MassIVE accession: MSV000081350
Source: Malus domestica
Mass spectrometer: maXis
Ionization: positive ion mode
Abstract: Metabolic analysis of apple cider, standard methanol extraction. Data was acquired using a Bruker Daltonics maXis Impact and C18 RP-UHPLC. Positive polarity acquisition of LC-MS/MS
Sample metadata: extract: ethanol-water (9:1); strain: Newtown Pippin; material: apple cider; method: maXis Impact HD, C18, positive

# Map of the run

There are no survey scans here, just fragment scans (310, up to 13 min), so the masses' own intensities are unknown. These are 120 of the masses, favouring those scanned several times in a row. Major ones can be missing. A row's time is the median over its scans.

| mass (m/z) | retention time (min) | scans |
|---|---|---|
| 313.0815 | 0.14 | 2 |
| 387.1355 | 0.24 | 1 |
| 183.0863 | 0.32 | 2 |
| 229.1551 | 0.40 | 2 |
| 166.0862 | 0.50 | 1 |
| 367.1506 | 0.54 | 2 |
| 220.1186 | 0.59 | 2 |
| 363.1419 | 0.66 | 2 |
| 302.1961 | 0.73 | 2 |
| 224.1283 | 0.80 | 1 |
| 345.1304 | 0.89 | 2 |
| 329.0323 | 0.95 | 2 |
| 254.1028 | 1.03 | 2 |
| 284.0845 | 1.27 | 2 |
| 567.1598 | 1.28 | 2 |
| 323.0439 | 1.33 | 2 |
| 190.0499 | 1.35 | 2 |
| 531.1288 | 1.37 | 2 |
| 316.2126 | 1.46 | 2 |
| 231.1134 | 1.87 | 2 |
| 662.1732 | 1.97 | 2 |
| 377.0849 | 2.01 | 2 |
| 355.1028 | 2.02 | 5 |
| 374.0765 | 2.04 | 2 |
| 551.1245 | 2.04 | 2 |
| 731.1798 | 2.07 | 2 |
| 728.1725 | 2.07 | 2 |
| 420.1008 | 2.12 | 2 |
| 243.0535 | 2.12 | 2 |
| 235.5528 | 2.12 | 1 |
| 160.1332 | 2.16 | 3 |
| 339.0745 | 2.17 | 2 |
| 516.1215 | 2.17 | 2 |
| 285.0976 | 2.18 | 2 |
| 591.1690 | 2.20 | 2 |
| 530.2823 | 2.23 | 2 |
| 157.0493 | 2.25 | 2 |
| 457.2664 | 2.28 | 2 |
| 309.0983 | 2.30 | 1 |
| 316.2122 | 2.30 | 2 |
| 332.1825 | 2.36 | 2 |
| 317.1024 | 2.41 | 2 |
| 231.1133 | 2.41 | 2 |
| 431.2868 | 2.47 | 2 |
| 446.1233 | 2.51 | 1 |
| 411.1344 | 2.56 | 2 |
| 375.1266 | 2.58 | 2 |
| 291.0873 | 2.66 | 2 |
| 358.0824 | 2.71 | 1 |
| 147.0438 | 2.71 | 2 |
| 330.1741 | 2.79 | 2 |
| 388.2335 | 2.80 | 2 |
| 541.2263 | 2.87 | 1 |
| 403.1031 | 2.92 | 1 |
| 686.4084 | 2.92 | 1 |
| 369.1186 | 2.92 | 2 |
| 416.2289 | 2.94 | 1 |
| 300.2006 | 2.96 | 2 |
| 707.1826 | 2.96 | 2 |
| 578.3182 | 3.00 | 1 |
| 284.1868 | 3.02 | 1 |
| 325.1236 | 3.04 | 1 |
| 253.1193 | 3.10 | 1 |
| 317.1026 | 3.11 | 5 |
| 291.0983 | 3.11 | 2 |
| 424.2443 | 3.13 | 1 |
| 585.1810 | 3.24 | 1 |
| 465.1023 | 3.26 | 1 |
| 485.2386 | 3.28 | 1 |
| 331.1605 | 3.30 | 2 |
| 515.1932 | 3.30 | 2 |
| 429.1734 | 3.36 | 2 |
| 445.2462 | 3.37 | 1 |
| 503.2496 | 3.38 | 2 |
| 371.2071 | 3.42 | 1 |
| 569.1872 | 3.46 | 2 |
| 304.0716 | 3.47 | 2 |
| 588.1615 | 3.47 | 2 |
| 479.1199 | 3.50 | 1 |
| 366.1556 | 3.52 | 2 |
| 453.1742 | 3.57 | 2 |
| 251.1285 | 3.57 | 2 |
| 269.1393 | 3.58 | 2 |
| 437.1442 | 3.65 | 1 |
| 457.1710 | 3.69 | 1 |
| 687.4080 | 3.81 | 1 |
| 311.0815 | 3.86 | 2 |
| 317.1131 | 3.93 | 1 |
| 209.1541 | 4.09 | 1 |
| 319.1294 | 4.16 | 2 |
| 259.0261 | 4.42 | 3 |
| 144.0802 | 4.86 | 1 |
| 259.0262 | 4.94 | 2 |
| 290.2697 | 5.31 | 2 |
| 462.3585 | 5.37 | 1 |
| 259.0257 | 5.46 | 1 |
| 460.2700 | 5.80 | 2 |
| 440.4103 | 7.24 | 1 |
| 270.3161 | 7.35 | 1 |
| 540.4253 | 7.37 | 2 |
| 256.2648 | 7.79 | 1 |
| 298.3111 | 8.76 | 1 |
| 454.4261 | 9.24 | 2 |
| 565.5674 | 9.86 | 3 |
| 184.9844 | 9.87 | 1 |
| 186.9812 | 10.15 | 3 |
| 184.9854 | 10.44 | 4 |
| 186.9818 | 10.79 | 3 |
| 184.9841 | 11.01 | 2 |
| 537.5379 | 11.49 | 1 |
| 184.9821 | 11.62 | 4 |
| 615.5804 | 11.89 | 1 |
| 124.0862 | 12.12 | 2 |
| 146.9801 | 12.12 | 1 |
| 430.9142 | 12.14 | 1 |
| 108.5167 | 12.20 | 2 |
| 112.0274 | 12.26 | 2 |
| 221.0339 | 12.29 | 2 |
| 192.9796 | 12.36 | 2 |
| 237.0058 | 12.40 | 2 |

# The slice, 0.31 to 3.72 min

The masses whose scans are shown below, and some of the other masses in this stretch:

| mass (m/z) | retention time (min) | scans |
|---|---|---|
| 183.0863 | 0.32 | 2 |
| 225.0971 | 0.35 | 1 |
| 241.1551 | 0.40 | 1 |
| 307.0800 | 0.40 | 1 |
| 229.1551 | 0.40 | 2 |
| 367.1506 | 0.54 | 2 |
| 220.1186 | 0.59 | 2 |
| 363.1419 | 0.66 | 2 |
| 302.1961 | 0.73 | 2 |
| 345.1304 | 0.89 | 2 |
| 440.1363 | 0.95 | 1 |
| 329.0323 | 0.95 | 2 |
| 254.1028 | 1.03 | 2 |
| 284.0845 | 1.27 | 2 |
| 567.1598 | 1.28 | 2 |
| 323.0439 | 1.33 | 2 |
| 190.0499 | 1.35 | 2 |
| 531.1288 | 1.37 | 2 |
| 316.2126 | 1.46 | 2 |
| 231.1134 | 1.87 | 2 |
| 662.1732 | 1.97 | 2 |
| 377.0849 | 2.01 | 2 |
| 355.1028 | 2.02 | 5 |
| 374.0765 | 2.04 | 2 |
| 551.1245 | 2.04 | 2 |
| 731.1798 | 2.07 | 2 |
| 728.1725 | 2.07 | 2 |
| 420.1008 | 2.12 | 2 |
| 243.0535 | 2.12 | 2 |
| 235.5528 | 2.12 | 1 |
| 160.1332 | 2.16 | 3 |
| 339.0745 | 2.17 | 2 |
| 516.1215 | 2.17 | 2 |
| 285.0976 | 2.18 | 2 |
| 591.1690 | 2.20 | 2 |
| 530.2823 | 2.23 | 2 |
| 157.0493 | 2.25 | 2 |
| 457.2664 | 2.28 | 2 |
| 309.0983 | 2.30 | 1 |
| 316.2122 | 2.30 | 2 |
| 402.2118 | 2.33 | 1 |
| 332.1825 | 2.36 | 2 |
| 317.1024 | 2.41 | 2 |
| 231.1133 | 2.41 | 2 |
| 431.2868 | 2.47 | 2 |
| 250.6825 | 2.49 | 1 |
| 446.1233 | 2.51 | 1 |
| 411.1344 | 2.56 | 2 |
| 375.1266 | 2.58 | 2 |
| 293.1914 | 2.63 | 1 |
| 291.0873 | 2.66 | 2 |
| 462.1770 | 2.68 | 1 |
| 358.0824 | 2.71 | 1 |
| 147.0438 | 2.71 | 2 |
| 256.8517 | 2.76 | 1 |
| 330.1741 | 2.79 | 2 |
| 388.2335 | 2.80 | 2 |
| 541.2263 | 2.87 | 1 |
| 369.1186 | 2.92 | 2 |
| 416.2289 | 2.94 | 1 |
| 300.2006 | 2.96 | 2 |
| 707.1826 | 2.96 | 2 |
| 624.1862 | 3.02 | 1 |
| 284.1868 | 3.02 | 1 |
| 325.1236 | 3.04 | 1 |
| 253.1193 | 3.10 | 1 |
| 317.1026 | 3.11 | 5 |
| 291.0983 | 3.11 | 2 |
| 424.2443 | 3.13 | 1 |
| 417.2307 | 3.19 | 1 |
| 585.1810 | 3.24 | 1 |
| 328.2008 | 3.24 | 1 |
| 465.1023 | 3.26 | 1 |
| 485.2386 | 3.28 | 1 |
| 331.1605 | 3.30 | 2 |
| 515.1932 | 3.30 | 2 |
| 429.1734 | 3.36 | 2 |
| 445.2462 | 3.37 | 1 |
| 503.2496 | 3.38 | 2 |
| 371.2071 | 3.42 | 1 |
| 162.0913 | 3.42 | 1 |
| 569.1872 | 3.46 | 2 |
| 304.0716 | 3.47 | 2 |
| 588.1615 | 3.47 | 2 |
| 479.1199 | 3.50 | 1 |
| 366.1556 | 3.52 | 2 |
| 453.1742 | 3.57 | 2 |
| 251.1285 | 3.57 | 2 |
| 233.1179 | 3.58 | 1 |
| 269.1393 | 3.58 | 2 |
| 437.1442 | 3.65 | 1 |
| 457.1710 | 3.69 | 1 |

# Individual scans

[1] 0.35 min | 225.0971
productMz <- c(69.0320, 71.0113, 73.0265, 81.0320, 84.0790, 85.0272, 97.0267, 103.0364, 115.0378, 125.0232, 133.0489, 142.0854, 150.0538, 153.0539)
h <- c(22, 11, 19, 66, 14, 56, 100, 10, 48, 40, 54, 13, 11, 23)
Candidate ion formulas, none certain: C9H13N4O3+, score 0.11.

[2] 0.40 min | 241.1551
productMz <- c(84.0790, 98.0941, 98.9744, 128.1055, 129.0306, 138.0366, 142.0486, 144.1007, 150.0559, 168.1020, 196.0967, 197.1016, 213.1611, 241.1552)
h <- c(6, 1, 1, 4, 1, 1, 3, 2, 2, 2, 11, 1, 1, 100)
Ion formula probably C12H21N2O3+. A better scan would help confirm this.
Peaks:
  241.1552 C12H21N2O3+ precursor
  196.0967 C10H14NO3+ loss of C2H7N
  168.1020 C9H14NO2+ loss of C3H7NO
  144.1007 C7H14NO2+ loss of C5H7NO
  142.0486 C6H8NO3+ loss of C6H13N
  128.1055 C7H14NO+ loss of C5H7NO2

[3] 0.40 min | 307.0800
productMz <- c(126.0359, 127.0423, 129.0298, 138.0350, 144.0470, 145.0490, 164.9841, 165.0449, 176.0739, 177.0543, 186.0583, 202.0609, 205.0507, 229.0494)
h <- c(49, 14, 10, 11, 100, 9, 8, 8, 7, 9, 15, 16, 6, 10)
Ion formula probably C15H15O7+. A better scan would help confirm this. Much of the strong signal is not assigned to this ion.

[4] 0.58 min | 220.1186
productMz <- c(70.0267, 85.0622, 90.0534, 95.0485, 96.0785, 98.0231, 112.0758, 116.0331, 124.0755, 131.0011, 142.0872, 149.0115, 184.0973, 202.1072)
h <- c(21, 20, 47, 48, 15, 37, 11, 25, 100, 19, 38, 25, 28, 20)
[M+H]+ of C9H17NO5; best candidate, uncertain: pantothenic acid, CC(C)(CO)C(O)C(=O)NCCC(=O)O. A better scan would help confirm this.
Ranked candidates for C9H17NO5 [M+H]+:
  pantothenic acid, CC(C)(CO)C(O)C(=O)NCCC(=O)O, p=61%
  3-[(3,5-dihydroxy-3-methylpentanoyl)amino]propanoic acid, CC(O)(CCO)CC(=O)NCCC(=O)O, p=8%
  3-[(2,4-dihydroxy-4-methylpentanoyl)amino]propanoic acid, CC(C)(O)CC(O)C(=O)NCCC(=O)O, p=4%
  3-[(2,5-dihydroxy-4-methylpentanoyl)amino]propanoic acid, CC(CO)CC(O)C(=O)NCCC(=O)O, p=4%
  something else, p=23%
Peaks:
  202.1072 C9H16NO4+ loss of H2O
  184.0973 C9H14NO3+ loss of 2 H2O
  124.0755 C7H10NO+
  116.0331 C4H6NO3+ loss of C5H12O2
  112.0758 C6H10NO+ loss of C3H8O4
  98.0231 C4H4NO2+
  95.0485 C6H7O+

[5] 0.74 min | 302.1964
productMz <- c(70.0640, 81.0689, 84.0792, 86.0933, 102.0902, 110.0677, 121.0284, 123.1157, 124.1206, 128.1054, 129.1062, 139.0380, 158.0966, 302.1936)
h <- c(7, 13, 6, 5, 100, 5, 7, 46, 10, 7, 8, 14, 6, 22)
[M+H]+ of C15H27NO5; best candidate, uncertain: CC1(C)CC(OC(=O)CCC(=O)O)CC(C)(C)N1CCO.
Ranked candidates for C15H27NO5 [M+H]+:
  CC1(C)CC(OC(=O)CCC(=O)O)CC(C)(C)N1CCO, p=63%
  CC1(C)CC(O)CC(C)(C)N1CCOC(=O)CCC(=O)O, p=5%
  CCON1C(C)(C)CC(OC(=O)CCC(=O)O)CC1(C)C, p=4%
  CC(O)N1C(C)(C)CC(OC(=O)CCC(=O)O)CC1(C)C, p=3%
  something else, p=25%
Peaks:
  302.1936 C15H28NO5+ precursor
  158.0966 C11H12N+
  139.0380 C7H7O3+
  128.1054 C7H14NO+ loss of C8H14O4
  123.1157 C9H15+ loss of C6H13NO5
  121.0284 C7H5O2+
  102.0902 C5H12NO+
  81.0689 C6H9+
  70.0640 C4H8N+

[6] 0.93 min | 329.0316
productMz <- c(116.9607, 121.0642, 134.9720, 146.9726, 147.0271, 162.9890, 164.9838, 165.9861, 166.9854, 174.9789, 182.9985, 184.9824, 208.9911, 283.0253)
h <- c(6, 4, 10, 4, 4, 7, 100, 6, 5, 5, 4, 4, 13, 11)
Reads as inorganic or metal-containing ion.

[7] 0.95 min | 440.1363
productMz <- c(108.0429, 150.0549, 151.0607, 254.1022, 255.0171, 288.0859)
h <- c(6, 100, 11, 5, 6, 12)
Candidate ion formulas, none certain: C23H22NO8+, score 0.24.

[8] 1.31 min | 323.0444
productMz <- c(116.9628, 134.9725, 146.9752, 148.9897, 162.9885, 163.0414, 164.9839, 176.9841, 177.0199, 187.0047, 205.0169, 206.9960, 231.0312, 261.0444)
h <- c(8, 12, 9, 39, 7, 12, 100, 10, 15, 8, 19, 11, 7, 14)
Candidate ion formulas, none certain: C12H11N4O5S+, score 0.29.

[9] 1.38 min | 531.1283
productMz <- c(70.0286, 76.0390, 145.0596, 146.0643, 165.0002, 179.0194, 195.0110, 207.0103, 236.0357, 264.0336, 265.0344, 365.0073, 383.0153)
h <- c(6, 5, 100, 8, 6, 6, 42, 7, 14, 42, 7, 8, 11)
Small ions: 145.0596 C5H9N2O3+, 76.0390 C2H6NO2+, 70.0286 C3H4NO+.

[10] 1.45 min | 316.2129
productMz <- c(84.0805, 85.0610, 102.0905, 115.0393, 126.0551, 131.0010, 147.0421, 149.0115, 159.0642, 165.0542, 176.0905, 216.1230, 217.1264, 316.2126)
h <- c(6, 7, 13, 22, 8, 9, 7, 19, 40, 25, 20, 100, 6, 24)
Likely formula C16H29NO5 ([M+H]+, ion C16H30NO5+).
Ranked candidates for C16H29NO5 [M+H]+:
  COC(=O)CCC(=O)OCCN1C(C)(C)CC(O)CC1(C)C, p=44%
  C=C(CC(=O)OC)OOCCN1C(C)(C)CC(O)CC1(C)C, p=19%
  something else, p=37%
Peaks:
  316.2126 C16H30NO5+ precursor
  216.1230 C10H18NO4+ loss of C6H12O
  176.0905 C7H14NO4+ loss of C9H16O
  165.0542 C9H9O3+
  159.0642 C7H11O4+ loss of C9H19NO
  126.0551 C6H8NO2+ loss of C10H22O3
  115.0393 C5H7O3+
  102.0905 C5H12NO+
  84.0805 C5H10N+

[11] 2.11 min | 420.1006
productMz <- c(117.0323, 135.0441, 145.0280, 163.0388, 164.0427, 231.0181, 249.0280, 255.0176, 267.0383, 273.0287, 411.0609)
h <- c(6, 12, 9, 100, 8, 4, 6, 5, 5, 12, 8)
Candidate ion formulas, none certain: C22H15FN3O5+, score 0.85.

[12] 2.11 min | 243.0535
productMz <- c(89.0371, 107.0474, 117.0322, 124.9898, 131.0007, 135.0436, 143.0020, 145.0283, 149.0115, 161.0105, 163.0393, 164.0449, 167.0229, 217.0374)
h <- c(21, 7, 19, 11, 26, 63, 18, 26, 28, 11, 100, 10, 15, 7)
Probably not a sample metabolite as such: calcium adduct ion, CaC7H13N3O4+.

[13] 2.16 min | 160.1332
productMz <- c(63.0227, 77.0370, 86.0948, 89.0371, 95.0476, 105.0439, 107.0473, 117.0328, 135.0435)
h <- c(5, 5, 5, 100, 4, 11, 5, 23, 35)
Ion formula probably C8H18NO2+. Much of the strong signal is not assigned to this ion.

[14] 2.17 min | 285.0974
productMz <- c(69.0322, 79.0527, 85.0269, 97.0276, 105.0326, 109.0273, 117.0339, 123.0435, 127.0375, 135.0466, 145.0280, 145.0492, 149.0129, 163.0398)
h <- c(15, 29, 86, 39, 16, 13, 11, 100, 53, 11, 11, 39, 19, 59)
[M+H]+ of C13H16O7; probably Benzoyl-beta-D-glucoside, O=C(OC1OC(CO)C(O)C(O)C1O)c1ccccc1 or a near isomer. Class: Organooxygen compounds.
Peaks:
  145.0492 C6H9O4+ loss of C7H8O3
  145.0280 C9H5O2+
  127.0375 C6H7O3+ loss of C7H10O4
  123.0435 C7H7O2+ loss of C6H10O5
  117.0339 C8H5O+ loss of C5H12O6
  109.0273 C6H5O2+ loss of C7H12O5
  105.0326 C7H5O+ loss of C6H12O6
  97.0276 C5H5O2+ loss of C8H12O5
  85.0269 C4H5O2+
  79.0527 C6H7+
  69.0322 C4H5O+

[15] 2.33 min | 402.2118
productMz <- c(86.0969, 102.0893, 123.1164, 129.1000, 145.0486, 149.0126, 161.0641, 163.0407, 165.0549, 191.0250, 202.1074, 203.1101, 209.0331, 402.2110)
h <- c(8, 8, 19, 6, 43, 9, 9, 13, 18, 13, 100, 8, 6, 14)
Likely formula C19H31NO8 ([M+H]+, ion C19H32NO8+).
Ranked candidates for C19H31NO8 [M+H]+:
  CC1(C)CC(OC(=O)CCC(=O)O)CC(C)(C)N1CCOC(=O)CCC(=O)O (in silico), p=22%
  something else, p=78%
Peaks:
  402.2110 C19H32NO8+ precursor
  202.1074 C9H16NO4+
  165.0549 C9H9O3+
  145.0486 C6H9O4+
  123.1164 C9H15+
  86.0969 C5H12N+

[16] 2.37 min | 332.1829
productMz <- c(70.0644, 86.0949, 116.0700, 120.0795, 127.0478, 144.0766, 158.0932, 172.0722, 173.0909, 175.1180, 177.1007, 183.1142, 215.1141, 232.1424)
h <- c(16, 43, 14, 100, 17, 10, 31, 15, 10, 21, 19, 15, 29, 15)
Small ions: 116.0700 C5H10NO2+, 86.0949 C5H12N+, 70.0644 C4H8N+. Commonly read as 86.0949 (leucine or isoleucine immonium), 70.0644 (proline immonium), though other structures fit.

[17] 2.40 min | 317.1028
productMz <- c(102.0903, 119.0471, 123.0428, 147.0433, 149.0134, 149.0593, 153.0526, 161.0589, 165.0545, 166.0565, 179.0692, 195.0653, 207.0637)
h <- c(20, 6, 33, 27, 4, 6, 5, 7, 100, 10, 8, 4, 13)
Likely formula C17H16O6 ([M+H]+, ion C17H17O6+).
Peaks:
  207.0637 C11H11O4+ loss of C6H6O2
  195.0653 C10H11O4+ loss of C7H6O2
  179.0692 C10H11O3+ loss of C7H6O3
  165.0545 C9H9O3+ loss of C8H8O3
  161.0589 C10H9O2+ loss of C7H8O4
  149.0593 C9H9O2+ loss of C8H8O4
  147.0433 C9H7O2+ loss of C8H10O4
  123.0428 C7H7O2+ loss of C10H10O4

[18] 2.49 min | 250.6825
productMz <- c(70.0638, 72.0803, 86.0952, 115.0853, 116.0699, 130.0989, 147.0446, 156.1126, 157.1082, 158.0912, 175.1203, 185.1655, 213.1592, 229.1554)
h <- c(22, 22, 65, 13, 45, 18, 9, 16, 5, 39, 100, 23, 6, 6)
Unassigned.

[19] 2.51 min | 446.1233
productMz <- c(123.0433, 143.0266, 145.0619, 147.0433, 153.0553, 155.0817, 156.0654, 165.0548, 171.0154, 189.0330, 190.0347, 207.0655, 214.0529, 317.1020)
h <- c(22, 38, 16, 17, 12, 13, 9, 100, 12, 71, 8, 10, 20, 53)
Small ions: 156.0654 C7H10NO3+. Candidate ion formulas, none certain: C17H24N3O9S+, score 0.27.

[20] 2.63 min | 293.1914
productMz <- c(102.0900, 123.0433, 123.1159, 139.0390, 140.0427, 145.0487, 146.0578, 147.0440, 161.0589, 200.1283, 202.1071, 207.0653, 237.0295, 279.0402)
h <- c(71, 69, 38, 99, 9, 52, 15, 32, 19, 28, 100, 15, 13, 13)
Small ions: 123.1159 C9H15+.

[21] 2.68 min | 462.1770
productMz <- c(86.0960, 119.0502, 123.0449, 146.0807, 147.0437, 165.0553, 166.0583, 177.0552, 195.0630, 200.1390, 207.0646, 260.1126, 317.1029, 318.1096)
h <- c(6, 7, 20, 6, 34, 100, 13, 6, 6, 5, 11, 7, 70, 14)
Small ions: 146.0807 C6H12NO3+, 86.0960 C5H12N+.

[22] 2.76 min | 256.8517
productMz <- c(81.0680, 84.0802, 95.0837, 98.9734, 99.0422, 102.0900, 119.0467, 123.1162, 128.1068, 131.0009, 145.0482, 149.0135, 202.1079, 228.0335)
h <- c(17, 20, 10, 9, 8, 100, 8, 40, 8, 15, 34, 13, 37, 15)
Not annotated.

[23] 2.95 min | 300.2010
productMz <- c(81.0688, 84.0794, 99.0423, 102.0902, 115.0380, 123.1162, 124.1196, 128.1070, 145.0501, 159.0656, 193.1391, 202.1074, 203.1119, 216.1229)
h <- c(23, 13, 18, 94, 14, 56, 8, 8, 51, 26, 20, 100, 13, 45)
Probably not a sample metabolite as such: magnesium adduct ion, MgC12H31NO4Na+.

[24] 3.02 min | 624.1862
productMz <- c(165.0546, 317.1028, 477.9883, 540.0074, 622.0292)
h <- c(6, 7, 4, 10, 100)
Ion formula probably C27H34N3O12S+. Much of the strong signal is not assigned to this ion.

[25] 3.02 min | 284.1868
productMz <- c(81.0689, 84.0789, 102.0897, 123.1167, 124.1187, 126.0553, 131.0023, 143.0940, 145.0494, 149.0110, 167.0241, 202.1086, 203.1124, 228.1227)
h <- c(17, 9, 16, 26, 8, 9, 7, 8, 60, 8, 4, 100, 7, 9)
Small ions: 126.0553 C6H8NO2+, 123.1167 C9H15+.

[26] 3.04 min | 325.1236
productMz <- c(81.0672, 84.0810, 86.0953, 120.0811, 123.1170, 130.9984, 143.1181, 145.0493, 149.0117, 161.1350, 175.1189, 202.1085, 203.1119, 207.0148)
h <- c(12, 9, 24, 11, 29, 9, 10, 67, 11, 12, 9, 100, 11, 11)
Small ions: 143.1181 C7H15N2O+, 123.1170 C9H15+, 120.0811 C8H10N+, 86.0953 C5H12N+, 84.0810 C5H10N+. Commonly read as 86.0953 (leucine or isoleucine immonium), though other structures fit.

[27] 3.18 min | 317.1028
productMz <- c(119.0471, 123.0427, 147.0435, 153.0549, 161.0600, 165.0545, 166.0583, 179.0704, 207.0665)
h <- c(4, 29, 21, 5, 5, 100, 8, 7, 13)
Likely formula C17H16O6 ([M+H]+, ion C17H17O6+).
Peaks:
  179.0704 C10H11O3+ loss of C7H6O3
  165.0545 C9H9O3+ loss of C8H8O3
  161.0600 C10H9O2+ loss of C7H8O4
  153.0549 C8H9O3+ loss of C9H8O3
  147.0435 C9H7O2+ loss of C8H10O4
  123.0427 C7H7O2+ loss of C10H10O4

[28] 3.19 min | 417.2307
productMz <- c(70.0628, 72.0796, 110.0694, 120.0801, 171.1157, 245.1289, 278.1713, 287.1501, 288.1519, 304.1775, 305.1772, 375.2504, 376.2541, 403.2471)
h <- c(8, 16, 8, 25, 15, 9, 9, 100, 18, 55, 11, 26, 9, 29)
Small ions: 120.0801 C8H10N+, 72.0796 C4H10N+. Commonly read as 120.0801 (phenylalanine immonium), though other structures fit.

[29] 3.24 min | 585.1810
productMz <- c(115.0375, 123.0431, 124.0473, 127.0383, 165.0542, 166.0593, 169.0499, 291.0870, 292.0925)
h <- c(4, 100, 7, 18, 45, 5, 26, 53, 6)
Tentatively 3-hydroxyphloretin 2'-O-xylosylglucoside, O=C(CCc1ccc(O)c(O)c1)c1c(O)cc(O)cc1OC1OC(COC2OCC(O)C(O)C2O)C(O)C(O)C1O or a related isomer (C26H32O15, [M+H]+). Class: Flavonoids.
Peaks:
  291.0870 C15H15O6+
  169.0499 C8H9O4+
  165.0542 C9H9O3+
  127.0383 C6H7O3+
  123.0431 C7H7O2+
  115.0375 C5H7O3+

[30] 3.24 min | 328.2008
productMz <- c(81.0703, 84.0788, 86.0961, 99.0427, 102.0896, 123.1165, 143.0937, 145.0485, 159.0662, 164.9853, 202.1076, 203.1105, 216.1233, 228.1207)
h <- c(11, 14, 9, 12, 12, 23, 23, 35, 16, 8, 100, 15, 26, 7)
Small ions: 123.1165 C9H15+, 86.0961 C5H12N+, 81.0703 C6H9+.

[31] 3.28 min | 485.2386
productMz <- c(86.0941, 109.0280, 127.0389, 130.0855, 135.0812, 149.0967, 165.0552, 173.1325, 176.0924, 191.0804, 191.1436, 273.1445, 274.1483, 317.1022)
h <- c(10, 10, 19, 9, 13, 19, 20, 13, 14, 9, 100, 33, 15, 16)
Ion formula probably C24H37O10+.
Peaks:
  191.1436 C13H19O+
  173.1325 C13H17+
  165.0552 C9H9O3+
  149.0967 C10H13O+
  127.0389 C6H7O3+
  109.0280 C6H5O2+

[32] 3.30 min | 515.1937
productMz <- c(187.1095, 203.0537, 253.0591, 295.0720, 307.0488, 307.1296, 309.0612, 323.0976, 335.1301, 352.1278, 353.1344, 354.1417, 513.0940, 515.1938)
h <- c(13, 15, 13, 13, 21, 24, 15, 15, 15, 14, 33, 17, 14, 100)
Neutral losses: C6H12O6 to 335.1301.

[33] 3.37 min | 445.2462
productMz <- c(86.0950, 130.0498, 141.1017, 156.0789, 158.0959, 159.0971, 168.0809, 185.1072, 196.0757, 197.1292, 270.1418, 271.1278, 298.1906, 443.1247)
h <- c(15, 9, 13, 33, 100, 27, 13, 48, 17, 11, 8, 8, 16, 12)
Likely formula C23H32N4O5 ([M+H]+, ion C23H33N4O5+).
Ranked candidates for C23H32N4O5 [M+H]+:
  CC(C)CC(NC(=O)C1Cc2c([nH]c3ccccc23)C(C)N1)C(=O)NC(C(=O)O)C(C)O (in silico), p=11%
  something else, p=89%
Peaks:
  298.1906 C18H24N3O+ loss of C5H9NO4
  271.1278 C12H19N2O5+ loss of C11H14N2
  270.1418 C12H20N3O4+ loss of C11H13NO
  197.1292 C10H17N2O2+
  196.0757 C13H10NO+
  185.1072 C12H13N2+
  168.0809 C12H10N+
  158.0959 C11H12N+
  141.1017 C7H13N2O+
  130.0498 C5H8NO3+
  86.0950 C5H12N+

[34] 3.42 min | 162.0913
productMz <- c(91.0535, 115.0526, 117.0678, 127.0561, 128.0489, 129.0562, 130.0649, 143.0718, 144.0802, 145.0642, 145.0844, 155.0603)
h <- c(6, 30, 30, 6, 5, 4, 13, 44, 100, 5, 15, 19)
Likely Indole-3-ethanol, OCCc1c[nH]c2ccccc12 (C10H11NO, [M+H]+). Class: Indoles and derivatives.
Ranked candidates for C10H11NO [M+H]+:
  Indole-3-ethanol, OCCc1c[nH]c2ccccc12, p=77%
  something else, p=23%
Peaks:
  145.0642 C10H9O+ loss of NH3
  144.0802 C10H10N+ loss of H2O
  143.0718 C10H9N+•
  130.0649 C9H8N+ indolylmethyl (quinolinium)
  128.0489 C9H6N+
  115.0526 C9H7+ loss of CH5NO
  91.0535 C7H7+ loss of C3H5NO

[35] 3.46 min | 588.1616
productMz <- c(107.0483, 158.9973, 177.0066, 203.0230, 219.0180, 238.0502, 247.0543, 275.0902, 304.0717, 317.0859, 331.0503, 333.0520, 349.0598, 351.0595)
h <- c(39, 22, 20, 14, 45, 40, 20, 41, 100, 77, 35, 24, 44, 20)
Candidate ion formulas, none certain: C21H36NO14P2+, score 0.21.

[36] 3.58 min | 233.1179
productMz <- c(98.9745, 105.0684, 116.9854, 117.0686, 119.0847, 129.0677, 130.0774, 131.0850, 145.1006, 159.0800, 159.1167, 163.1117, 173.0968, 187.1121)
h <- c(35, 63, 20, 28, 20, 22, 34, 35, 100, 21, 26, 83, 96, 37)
Likely formula C14H16O3 ([M+H]+, ion C14H17O3+).
Peaks:
  187.1121 C13H15O+ loss of CH2O2
  163.1117 C11H15O+ loss of C3H2O2
  159.1167 C12H15+ loss of C2H2O3
  159.0800 C11H11O+ loss of C3H6O2
  145.1006 C11H13+ loss of C3H4O3
  131.0850 C10H11+ loss of C4H6O3
  130.0774 C10H10+•
  119.0847 C9H11+ loss of C5H6O3
  117.0686 C9H9+ loss of C5H8O3
  105.0684 C8H9+ loss of C6H8O3

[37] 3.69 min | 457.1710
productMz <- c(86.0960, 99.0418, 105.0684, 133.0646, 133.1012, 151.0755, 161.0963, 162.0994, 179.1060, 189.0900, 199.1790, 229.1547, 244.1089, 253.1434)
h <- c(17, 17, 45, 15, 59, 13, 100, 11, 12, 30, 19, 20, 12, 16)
Neutral losses: C12H20O10 to 133.0646. Small ions: 133.1012 C10H13+, 86.0960 C5H12N+. Commonly read as 86.0960 (leucine or isoleucine immonium), though other structures fit.

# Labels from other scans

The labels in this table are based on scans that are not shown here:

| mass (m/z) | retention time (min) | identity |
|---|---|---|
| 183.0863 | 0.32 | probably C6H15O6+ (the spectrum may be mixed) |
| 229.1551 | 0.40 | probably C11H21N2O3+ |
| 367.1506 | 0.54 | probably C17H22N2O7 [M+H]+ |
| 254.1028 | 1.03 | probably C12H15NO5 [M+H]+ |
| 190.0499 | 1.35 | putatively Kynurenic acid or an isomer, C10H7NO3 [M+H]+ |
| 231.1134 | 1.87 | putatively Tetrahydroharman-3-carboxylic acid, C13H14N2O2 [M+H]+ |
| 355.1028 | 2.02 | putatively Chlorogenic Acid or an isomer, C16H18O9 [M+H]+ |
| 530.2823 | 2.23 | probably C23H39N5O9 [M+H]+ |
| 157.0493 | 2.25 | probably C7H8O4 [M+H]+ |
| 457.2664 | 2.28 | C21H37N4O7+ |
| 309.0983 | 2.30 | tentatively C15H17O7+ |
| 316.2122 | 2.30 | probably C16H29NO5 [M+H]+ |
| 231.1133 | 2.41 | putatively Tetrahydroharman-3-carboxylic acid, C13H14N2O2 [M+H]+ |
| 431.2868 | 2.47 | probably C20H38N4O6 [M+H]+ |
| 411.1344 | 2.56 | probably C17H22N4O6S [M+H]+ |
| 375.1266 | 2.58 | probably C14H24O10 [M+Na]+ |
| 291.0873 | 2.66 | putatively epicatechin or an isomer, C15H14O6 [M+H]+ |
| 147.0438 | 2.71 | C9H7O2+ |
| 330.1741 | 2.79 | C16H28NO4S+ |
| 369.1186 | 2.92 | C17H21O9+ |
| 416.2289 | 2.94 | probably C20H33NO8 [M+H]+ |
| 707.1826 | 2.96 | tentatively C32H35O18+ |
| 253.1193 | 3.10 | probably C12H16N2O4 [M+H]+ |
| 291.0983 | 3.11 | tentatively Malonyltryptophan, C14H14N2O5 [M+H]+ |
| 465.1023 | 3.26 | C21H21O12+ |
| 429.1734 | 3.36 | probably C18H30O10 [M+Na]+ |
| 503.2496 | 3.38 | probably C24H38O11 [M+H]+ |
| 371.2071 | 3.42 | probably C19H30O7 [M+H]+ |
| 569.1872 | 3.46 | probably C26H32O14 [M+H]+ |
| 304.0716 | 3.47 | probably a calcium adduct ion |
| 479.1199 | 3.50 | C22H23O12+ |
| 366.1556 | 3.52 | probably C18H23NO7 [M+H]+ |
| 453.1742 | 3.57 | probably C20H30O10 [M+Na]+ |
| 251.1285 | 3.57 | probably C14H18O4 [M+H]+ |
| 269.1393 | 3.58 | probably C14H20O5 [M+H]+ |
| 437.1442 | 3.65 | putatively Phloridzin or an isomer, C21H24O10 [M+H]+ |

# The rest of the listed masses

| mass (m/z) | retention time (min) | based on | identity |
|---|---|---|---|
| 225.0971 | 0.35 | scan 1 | not assigned |
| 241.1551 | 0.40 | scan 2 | tentatively C12H21N2O3+ |
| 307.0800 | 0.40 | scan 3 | tentatively C15H15O7+ (the spectrum may be mixed) |
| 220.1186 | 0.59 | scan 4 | tentatively pantothenic acid, C9H17NO5 [M+H]+ |
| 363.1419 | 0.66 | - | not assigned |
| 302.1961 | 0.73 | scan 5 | tentatively CC1(C)CC(OC(=O)CCC(=O)O)CC(C)(C)N1CCO, C15H27NO5 [M+H]+, usually a lab contaminant |
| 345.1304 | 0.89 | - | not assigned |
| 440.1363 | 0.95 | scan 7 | not assigned |
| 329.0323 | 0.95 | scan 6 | probably an inorganic or metal-containing ion |
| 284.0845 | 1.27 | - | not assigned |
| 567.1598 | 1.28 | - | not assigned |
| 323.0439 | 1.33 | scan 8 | not assigned |
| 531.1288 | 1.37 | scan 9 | not assigned |
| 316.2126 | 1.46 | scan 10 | probably C16H29NO5 [M+H]+ |
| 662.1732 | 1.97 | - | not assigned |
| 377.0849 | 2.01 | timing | probably [M+Na]+ of the molecule that gives 355.1028 (putatively Chlorogenic Acid or an isomer) |
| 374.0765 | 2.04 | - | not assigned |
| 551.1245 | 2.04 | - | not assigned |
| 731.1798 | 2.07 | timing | probably [2M+Na]+ of the molecule that gives 355.1028 (putatively Chlorogenic Acid or an isomer) |
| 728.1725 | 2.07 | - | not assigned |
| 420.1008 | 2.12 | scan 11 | not assigned |
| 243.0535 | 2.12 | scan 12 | probably a calcium adduct ion |
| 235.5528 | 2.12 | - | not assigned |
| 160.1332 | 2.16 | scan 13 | tentatively C8H18NO2+ (the spectrum may be mixed) |
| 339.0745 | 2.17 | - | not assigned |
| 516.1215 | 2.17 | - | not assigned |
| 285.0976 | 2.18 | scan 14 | likely Benzoyl-beta-D-glucoside or an isomer, C13H16O7 [M+H]+ |
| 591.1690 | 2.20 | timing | probably [2M+Na]+ of the molecule that gives 285.0976 (likely Benzoyl-beta-D-glucoside or an isomer) |
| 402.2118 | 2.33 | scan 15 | probably C19H31NO8 [M+H]+ |
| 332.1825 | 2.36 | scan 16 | not assigned |
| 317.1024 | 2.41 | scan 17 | probably C17H16O6 [M+H]+ |
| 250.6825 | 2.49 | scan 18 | not assigned |
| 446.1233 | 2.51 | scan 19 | not assigned |
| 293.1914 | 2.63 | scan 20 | not assigned |
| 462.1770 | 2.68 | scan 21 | not assigned |
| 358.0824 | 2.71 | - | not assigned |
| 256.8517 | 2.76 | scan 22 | not assigned |
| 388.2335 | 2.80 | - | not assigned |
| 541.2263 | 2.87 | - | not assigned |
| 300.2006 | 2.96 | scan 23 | probably a magnesium adduct ion |
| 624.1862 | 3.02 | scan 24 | tentatively C27H34N3O12S+ (the spectrum may be mixed) |
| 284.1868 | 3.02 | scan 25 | not assigned |
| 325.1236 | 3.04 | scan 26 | not assigned |
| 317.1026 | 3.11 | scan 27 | probably C17H16O6 [M+H]+ |
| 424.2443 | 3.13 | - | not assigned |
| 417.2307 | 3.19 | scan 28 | not assigned |
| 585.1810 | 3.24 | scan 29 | tentatively 3-hydroxyphloretin 2'-O-xylosylglucoside or an isomer, C26H32O15 [M+H]+ |
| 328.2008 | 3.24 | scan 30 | not assigned |
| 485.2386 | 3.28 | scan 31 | tentatively C24H37O10+ |
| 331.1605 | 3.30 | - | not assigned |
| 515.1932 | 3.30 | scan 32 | not assigned |
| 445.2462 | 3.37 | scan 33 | probably C23H32N4O5 [M+H]+ |
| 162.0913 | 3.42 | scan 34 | likely Indole-3-ethanol, C10H11NO [M+H]+ |
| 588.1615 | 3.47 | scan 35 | not assigned |
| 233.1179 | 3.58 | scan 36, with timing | probably [M+H-2H2O]+ of the molecule that gives 269.1393 (C14H20O5) |
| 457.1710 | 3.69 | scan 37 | not assigned |

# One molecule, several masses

- At 2.02 min, 3 masses probably come from one molecule, putatively Chlorogenic Acid or an isomer (C16H18O9): 355.1028 [M+H]+, 377.0849 [M+Na]+ and 731.1798 [2M+Na]+.
- At 2.18 min, 2 masses probably come from one molecule, likely Benzoyl-beta-D-glucoside or an isomer (C13H16O7): 285.0976 [M+H]+ and 591.1690 [2M+Na]+.
- At 3.58 min, 2 masses probably come from one molecule, C14H20O5: 269.1393 [M+H]+ and 233.1179 [M+H-2H2O]+.